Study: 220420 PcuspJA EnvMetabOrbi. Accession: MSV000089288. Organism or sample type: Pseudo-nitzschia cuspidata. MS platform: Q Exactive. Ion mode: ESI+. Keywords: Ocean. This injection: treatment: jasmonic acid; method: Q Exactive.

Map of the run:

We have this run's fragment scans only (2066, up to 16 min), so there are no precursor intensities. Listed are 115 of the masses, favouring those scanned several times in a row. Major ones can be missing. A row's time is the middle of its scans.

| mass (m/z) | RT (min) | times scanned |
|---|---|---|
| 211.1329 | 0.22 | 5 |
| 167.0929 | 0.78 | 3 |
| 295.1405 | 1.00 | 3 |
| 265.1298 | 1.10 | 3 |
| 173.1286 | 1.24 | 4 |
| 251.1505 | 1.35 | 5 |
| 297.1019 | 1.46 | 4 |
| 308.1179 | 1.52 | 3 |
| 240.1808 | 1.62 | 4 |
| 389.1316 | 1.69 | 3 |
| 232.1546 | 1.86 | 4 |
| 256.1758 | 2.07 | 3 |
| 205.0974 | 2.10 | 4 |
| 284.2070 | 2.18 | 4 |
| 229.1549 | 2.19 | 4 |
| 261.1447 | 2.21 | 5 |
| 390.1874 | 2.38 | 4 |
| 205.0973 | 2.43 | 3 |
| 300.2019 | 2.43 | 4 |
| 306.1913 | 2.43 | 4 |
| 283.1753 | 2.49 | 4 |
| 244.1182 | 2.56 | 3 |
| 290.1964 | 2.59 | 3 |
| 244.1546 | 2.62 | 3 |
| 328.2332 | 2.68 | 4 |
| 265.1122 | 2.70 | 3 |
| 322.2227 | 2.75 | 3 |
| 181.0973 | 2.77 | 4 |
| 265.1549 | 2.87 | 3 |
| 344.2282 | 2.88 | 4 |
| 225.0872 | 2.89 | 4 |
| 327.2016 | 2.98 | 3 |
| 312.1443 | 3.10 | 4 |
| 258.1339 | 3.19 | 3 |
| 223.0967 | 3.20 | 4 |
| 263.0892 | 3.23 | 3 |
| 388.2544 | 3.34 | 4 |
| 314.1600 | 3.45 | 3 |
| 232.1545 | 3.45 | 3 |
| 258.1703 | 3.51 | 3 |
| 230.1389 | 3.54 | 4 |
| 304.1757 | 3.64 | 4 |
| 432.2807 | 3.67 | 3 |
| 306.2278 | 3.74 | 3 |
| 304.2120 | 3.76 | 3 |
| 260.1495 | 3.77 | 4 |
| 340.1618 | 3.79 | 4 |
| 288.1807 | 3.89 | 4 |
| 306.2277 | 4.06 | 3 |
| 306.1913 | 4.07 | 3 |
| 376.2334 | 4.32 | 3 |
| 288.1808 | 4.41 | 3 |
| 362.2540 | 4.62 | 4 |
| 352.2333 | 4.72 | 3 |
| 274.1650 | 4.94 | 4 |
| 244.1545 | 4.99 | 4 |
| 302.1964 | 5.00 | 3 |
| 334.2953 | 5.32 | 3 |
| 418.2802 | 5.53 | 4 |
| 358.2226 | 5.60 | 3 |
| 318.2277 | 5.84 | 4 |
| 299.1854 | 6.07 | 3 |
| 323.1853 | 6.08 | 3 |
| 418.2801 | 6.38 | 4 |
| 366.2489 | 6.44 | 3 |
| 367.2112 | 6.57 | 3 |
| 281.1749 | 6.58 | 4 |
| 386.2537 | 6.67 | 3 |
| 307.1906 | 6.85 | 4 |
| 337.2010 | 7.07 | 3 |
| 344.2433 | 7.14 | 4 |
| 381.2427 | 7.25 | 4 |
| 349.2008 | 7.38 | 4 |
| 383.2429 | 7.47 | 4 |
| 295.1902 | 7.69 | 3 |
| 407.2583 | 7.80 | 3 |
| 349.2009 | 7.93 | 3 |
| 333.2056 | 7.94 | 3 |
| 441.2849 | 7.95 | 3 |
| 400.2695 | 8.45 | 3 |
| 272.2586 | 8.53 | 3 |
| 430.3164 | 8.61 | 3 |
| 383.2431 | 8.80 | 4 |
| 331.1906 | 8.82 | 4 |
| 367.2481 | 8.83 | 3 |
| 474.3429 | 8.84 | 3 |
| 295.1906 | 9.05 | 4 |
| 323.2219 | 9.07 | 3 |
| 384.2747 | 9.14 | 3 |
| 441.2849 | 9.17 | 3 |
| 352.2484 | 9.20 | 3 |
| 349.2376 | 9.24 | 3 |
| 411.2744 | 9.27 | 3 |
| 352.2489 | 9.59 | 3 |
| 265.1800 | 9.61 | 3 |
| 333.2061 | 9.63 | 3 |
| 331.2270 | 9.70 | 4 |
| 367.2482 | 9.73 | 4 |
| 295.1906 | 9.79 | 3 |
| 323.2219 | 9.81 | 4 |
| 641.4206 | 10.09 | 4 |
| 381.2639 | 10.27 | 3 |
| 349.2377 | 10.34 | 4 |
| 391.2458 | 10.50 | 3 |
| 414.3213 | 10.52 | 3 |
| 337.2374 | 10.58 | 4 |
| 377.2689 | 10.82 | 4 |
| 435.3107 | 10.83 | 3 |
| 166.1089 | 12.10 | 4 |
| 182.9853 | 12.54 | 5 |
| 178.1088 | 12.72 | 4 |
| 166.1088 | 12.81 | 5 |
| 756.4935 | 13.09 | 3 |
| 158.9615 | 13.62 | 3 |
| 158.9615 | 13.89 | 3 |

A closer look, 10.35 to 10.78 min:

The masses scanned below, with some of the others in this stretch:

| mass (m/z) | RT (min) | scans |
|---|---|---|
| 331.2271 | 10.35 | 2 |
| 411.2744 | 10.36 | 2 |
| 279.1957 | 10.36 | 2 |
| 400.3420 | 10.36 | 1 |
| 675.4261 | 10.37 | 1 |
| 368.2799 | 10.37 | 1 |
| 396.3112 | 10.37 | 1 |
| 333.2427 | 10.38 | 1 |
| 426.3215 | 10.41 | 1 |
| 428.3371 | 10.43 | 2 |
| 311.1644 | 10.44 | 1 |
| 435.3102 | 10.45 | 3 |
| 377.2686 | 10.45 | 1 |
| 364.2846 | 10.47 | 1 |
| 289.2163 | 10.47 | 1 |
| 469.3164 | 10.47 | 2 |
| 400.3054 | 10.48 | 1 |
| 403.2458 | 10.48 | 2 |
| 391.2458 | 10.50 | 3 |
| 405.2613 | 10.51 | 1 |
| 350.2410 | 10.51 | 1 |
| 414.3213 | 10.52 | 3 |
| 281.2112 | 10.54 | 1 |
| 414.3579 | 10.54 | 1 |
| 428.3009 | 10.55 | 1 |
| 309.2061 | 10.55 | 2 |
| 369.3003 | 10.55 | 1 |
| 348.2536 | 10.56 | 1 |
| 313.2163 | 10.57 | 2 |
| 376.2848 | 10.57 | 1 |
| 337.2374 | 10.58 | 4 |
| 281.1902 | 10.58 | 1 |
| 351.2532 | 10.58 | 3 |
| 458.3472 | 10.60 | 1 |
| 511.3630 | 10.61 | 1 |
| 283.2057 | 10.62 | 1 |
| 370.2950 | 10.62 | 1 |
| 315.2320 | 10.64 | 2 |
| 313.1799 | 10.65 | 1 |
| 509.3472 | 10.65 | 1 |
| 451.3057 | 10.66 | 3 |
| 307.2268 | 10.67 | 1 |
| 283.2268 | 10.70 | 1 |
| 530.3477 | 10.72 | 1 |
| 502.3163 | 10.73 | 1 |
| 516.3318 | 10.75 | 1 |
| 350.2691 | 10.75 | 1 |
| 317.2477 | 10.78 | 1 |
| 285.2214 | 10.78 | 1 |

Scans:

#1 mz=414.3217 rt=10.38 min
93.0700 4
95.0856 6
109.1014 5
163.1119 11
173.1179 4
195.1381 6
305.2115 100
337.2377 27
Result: Assigned ions: 337.2377 C20H33O4+, 195.1381 C12H19O2+, 163.1119 C11H15O+. C23H44NO5+; most likely C23H40O5 as [M+NH4]+. No structure assigned. Some main peaks are unassigned, so the spectrum may be mixed.

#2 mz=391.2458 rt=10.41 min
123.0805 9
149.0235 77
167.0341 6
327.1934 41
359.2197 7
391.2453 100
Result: Ion formula probably C21H36NaO5+. (p = 0.68)

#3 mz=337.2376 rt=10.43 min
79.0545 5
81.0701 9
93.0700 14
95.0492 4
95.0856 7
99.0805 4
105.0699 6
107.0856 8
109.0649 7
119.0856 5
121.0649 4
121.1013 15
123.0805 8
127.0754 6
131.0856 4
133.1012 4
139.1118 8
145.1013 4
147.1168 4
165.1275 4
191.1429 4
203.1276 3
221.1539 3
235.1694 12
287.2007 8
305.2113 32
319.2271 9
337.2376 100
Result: The ion is C20H33O4+. (p = 1.00)

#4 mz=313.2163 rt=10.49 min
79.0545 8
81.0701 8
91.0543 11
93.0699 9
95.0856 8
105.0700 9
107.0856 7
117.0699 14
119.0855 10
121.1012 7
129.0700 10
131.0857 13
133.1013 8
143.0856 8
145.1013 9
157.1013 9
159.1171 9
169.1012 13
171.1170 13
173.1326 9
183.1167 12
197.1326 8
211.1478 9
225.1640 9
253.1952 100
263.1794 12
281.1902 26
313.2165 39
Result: The ion is C21H29O2+. This scan alone may not settle the call. (p = 0.97)

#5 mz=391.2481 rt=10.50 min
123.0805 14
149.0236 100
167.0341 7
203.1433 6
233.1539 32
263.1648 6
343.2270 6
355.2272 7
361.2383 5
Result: Fragment formulas: 355.2272 C23H31O3+, 233.1539 C15H21O2+, 167.0341 C8H7O4+, 149.0236 C8H5O3+. The ion is C23H35O5+. (p = 0.99)

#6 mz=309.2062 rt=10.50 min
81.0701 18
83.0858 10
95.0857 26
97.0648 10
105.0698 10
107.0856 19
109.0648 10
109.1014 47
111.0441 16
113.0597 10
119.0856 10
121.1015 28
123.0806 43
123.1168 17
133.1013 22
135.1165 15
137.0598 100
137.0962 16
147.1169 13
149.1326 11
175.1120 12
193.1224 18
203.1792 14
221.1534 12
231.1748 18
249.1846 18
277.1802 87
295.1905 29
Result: C18H29O4+; most likely C18H28O4 as [M+H]+. No structure assigned. (p = 0.76)

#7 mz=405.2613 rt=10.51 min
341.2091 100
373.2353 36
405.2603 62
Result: C22H38NaO5+; most likely C22H38O5 as [M+Na]+. No structure assigned. (p = 0.80).
Chance of each structure for C22H38O5 [M+Na]+:
- CCCCCC(C=CC1C(OC)CC(O)C1CC=CCCCC(=O)O)OC (0.15)
- COC1(C=CCCCCCCO)CCCC1(CC=CCCCC(=O)O)OC (0.09)
- COC1CCC(CC=CCCCC(=O)O)(OC)C1C=CCCCCCCO (0.04)
- something else (0.72)

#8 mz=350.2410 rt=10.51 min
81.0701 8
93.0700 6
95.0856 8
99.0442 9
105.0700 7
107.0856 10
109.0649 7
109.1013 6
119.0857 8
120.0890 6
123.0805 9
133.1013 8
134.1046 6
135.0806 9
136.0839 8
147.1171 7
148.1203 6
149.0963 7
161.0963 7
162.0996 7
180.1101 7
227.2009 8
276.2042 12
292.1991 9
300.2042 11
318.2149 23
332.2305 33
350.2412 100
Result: The ion is C21H33O4+. The selected precursor is its M+1 isotope peak.

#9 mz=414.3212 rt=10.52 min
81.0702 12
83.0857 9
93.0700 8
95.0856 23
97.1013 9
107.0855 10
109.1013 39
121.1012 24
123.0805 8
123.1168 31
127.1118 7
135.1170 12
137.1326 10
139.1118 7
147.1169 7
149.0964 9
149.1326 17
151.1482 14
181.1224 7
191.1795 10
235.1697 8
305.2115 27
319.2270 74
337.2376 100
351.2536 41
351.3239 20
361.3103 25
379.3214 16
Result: C23H44NO5+; most likely C23H40O5 as [M+NH4]+. No structure assigned. This scan alone may not settle the call. (p = 0.81)

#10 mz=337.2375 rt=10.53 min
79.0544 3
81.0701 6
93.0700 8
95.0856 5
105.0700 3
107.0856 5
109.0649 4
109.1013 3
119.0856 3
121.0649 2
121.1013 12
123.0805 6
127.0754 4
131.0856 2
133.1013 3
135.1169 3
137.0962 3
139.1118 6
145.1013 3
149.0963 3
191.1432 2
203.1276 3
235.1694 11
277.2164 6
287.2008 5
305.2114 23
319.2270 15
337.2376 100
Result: The ion is C20H33O4+. (p = 1.00)

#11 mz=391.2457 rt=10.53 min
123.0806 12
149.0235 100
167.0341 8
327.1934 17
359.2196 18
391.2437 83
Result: Ion formula probably C21H36NaO5+. (p = 0.68)

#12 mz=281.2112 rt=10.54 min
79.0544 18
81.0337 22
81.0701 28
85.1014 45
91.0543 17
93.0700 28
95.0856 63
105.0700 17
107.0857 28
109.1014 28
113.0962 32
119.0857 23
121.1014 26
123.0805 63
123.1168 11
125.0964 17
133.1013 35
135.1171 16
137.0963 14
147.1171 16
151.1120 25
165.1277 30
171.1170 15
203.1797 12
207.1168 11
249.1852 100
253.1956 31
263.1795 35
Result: Assigned ions: 249.1852 C16H25O2+, 165.1277 C11H17O+, 113.0962 C7H13O+, 109.1014 C8H13+, 95.0856 C7H11+, 85.1014 C6H13+. Tentatively the lipid FA 16:3;O methyl ester (C17H28O3, [M+H]+). (p = 0.67)

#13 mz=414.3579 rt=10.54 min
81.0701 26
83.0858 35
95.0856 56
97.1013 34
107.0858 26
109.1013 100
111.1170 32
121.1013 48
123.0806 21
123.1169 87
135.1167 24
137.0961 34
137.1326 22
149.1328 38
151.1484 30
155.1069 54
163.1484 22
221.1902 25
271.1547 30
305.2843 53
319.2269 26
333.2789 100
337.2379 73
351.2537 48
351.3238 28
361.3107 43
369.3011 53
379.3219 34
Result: Fragment formulas: 333.2789 C22H37O2+, 123.1169 C9H15+, 109.1013 C8H13+, 95.0856 C7H11+. C24H48NO4+; most likely C24H44O4 as [M+NH4]+. No structure assigned. (p = 0.97)

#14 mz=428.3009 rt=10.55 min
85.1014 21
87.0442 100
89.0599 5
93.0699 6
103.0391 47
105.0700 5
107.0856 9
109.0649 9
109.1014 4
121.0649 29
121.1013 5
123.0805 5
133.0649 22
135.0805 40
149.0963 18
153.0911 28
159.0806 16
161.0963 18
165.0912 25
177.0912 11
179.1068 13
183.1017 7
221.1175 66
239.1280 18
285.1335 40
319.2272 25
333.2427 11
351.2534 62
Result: Fragments: 351.2534 C21H35O4+, 285.1335 C14H21O6+, 221.1175 C13H17O3+, 135.0805 C9H11O+, 103.0391 C4H7O3+, 87.0442 C4H7O2+. [M+NH4]+ of C23H38O6; a weak lead is 2-[2-[2-[2-(4-nonylphenoxy)ethoxy]ethoxy]ethoxy]acetic acid, CCCCCCCCCc1ccc(OCCOCCOCCOCC(=O)O)cc1 or something close to it. (p = 0.51).
Chance of each structure for C23H38O6 [M+NH4]+:
- 2-[2-[2-[2-(4-nonylphenoxy)ethoxy]ethoxy]ethoxy]acetic acid, CCCCCCCCCc1ccc(OCCOCCOCCOCC(=O)O)cc1 (0.13)
- CCC(C)CCC(CC)c1ccc(OCCOCCOCCOCC(=O)O)cc1 (0.04)
- something else (0.83)

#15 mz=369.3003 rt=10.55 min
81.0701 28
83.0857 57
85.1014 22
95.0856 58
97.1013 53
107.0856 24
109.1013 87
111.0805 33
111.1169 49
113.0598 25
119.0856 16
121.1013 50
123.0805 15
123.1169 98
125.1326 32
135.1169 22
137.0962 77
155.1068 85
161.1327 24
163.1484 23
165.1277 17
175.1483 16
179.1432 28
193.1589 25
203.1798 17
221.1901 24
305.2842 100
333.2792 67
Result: The ion is C22H41O4+. (p = 1.00)

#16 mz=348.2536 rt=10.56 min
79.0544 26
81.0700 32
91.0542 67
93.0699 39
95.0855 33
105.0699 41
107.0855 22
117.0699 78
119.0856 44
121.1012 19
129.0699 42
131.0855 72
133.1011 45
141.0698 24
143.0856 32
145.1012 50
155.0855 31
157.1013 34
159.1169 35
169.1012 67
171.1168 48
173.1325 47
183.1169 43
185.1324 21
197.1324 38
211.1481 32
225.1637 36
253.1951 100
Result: Fragment formulas: 253.1951 C19H25+, 169.1012 C13H13+, 145.1012 C11H13+, 131.0855 C10H11+, 117.0699 C9H9+, 91.0542 C7H7+. The ion is C21H34NO3+. (p = 1.00)

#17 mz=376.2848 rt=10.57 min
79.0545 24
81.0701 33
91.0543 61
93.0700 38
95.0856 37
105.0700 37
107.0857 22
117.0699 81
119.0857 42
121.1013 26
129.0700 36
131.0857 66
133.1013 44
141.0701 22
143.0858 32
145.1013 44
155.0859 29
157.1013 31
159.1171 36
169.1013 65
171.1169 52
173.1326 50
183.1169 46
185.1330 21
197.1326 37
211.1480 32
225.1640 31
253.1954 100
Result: Fragment formulas: 131.0857 C10H11+, 117.0699 C9H9+. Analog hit: FA 20:5 amide of valine | [M+H]+ | delta -26.0157 | -C2H2. Ion C23H38NO3+, neutral C23H37NO3. Treat the relationship as a lead only.

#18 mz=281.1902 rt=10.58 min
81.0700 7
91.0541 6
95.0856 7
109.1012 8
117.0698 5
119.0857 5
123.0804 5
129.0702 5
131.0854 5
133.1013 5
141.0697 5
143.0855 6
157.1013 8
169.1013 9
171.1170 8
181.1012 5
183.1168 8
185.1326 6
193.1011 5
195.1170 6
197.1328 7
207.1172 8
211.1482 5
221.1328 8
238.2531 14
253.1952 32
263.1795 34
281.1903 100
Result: Fragment formulas: 263.1795 C20H23+, 253.1952 C19H25+. The ion is C20H25O+. (p = 1.00)

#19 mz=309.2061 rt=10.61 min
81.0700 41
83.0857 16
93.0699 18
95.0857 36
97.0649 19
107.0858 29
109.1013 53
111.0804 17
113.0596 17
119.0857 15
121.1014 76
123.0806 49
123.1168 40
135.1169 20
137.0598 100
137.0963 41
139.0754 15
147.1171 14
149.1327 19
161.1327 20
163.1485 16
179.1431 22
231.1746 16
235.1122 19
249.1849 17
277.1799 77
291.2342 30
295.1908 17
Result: Assigned product ions: 277.1799 C17H25O3+, 137.0598 C8H9O2+, 109.1013 C8H13+. The ion is C18H29O4+. (p = 1.00)

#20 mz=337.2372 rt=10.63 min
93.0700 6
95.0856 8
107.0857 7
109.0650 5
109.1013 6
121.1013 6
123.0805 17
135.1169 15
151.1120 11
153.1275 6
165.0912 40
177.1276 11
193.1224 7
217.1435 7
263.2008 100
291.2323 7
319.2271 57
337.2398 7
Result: The ion is C20H33O4+. (p = 1.00)

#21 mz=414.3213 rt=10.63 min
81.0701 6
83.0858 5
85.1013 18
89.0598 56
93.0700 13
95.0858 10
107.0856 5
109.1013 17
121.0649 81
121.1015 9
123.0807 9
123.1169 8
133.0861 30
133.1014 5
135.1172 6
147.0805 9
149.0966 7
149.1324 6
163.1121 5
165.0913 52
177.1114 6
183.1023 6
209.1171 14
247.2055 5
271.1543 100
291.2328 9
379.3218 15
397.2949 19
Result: C23H44NO5+; most likely C23H40O5 as [M+NH4]+. No structure assigned. (p = 0.97)

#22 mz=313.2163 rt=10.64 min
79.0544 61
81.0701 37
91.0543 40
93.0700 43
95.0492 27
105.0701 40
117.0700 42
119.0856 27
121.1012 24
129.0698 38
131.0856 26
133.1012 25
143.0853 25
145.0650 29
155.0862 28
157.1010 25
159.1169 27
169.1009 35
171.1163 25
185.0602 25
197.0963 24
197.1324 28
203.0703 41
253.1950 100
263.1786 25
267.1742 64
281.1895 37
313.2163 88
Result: The ion is C21H29O2+. (p = 0.99)

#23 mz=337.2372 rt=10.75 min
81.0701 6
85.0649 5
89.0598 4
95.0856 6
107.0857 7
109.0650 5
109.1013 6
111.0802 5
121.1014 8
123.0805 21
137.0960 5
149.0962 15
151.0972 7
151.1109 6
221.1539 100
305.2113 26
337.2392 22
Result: Peaks explained: 305.2113 C19H29O3+, 221.1539 C14H21O2+. The ion is C20H33O4+. (p = 1.00)

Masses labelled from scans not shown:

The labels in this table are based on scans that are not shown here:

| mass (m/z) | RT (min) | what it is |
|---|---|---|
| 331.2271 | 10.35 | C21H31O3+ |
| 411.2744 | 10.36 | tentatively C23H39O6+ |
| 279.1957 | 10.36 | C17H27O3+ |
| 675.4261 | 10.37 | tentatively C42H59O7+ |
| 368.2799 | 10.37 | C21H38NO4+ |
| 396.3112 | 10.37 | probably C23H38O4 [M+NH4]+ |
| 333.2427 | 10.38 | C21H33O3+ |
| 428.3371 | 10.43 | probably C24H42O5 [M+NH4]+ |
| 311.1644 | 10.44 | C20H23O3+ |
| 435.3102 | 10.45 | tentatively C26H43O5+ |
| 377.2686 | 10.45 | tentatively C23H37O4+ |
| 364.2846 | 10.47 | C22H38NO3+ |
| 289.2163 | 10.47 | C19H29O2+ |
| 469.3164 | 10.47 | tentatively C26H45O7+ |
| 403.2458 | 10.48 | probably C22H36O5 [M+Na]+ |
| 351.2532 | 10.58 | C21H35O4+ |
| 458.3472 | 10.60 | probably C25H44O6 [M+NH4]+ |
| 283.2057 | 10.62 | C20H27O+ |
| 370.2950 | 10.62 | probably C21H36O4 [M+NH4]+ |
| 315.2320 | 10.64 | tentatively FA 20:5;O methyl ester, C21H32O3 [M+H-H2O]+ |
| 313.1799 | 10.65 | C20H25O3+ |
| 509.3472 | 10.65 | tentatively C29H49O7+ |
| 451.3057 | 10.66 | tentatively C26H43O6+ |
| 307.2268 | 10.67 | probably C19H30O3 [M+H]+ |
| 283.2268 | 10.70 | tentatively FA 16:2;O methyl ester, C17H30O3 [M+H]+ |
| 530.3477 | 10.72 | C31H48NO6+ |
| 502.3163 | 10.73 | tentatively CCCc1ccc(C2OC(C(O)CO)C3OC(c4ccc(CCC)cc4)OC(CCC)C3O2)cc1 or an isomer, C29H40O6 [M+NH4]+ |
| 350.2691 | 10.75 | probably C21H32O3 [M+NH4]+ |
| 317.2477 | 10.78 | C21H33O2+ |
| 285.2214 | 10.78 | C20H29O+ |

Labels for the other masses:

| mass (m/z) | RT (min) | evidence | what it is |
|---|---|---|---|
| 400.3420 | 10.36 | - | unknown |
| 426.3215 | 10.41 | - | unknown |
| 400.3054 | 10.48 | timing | probably [M+NH4]+ of the molecule that gives 405.2613 (C22H38O5) |
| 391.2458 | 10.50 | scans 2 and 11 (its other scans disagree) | tentatively C21H36NaO5+ |
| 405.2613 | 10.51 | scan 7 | probably C22H38O5 [M+Na]+ |
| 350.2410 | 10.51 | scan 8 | perhaps an isotope peak of C21H33O4+ |
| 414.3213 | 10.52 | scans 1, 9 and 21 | probably C23H40O5 [M+NH4]+ (the spectrum may be mixed) |
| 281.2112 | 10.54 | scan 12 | tentatively FA 16:3;O methyl ester, C17H28O3 [M+H]+ |
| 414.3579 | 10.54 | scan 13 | probably C24H44O4 [M+NH4]+ |
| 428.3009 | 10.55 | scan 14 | tentatively 2-[2-[2-[2-(4-nonylphenoxy)ethoxy]ethoxy]ethoxy]acetic acid or an isomer, C23H38O6 [M+NH4]+, usually a lab contaminant |
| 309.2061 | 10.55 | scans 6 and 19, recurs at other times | probably C18H28O4 [M+H]+ (perhaps background, or a peak's tail) |
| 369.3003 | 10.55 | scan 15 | C22H41O4+ |
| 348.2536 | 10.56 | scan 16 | C21H34NO3+ |
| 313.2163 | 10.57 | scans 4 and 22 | probably C21H29O2+ |
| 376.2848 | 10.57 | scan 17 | probably C23H37NO3 [M+H]+ |
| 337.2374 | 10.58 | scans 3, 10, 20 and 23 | C20H33O4+ |
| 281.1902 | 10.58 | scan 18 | C20H25O+ |
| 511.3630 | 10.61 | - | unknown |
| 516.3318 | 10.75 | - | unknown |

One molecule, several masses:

- At 10.51 min, 2 masses probably come from one molecule, C22H38O5: 405.2613 [M+Na]+ and 400.3054 [M+NH4]+.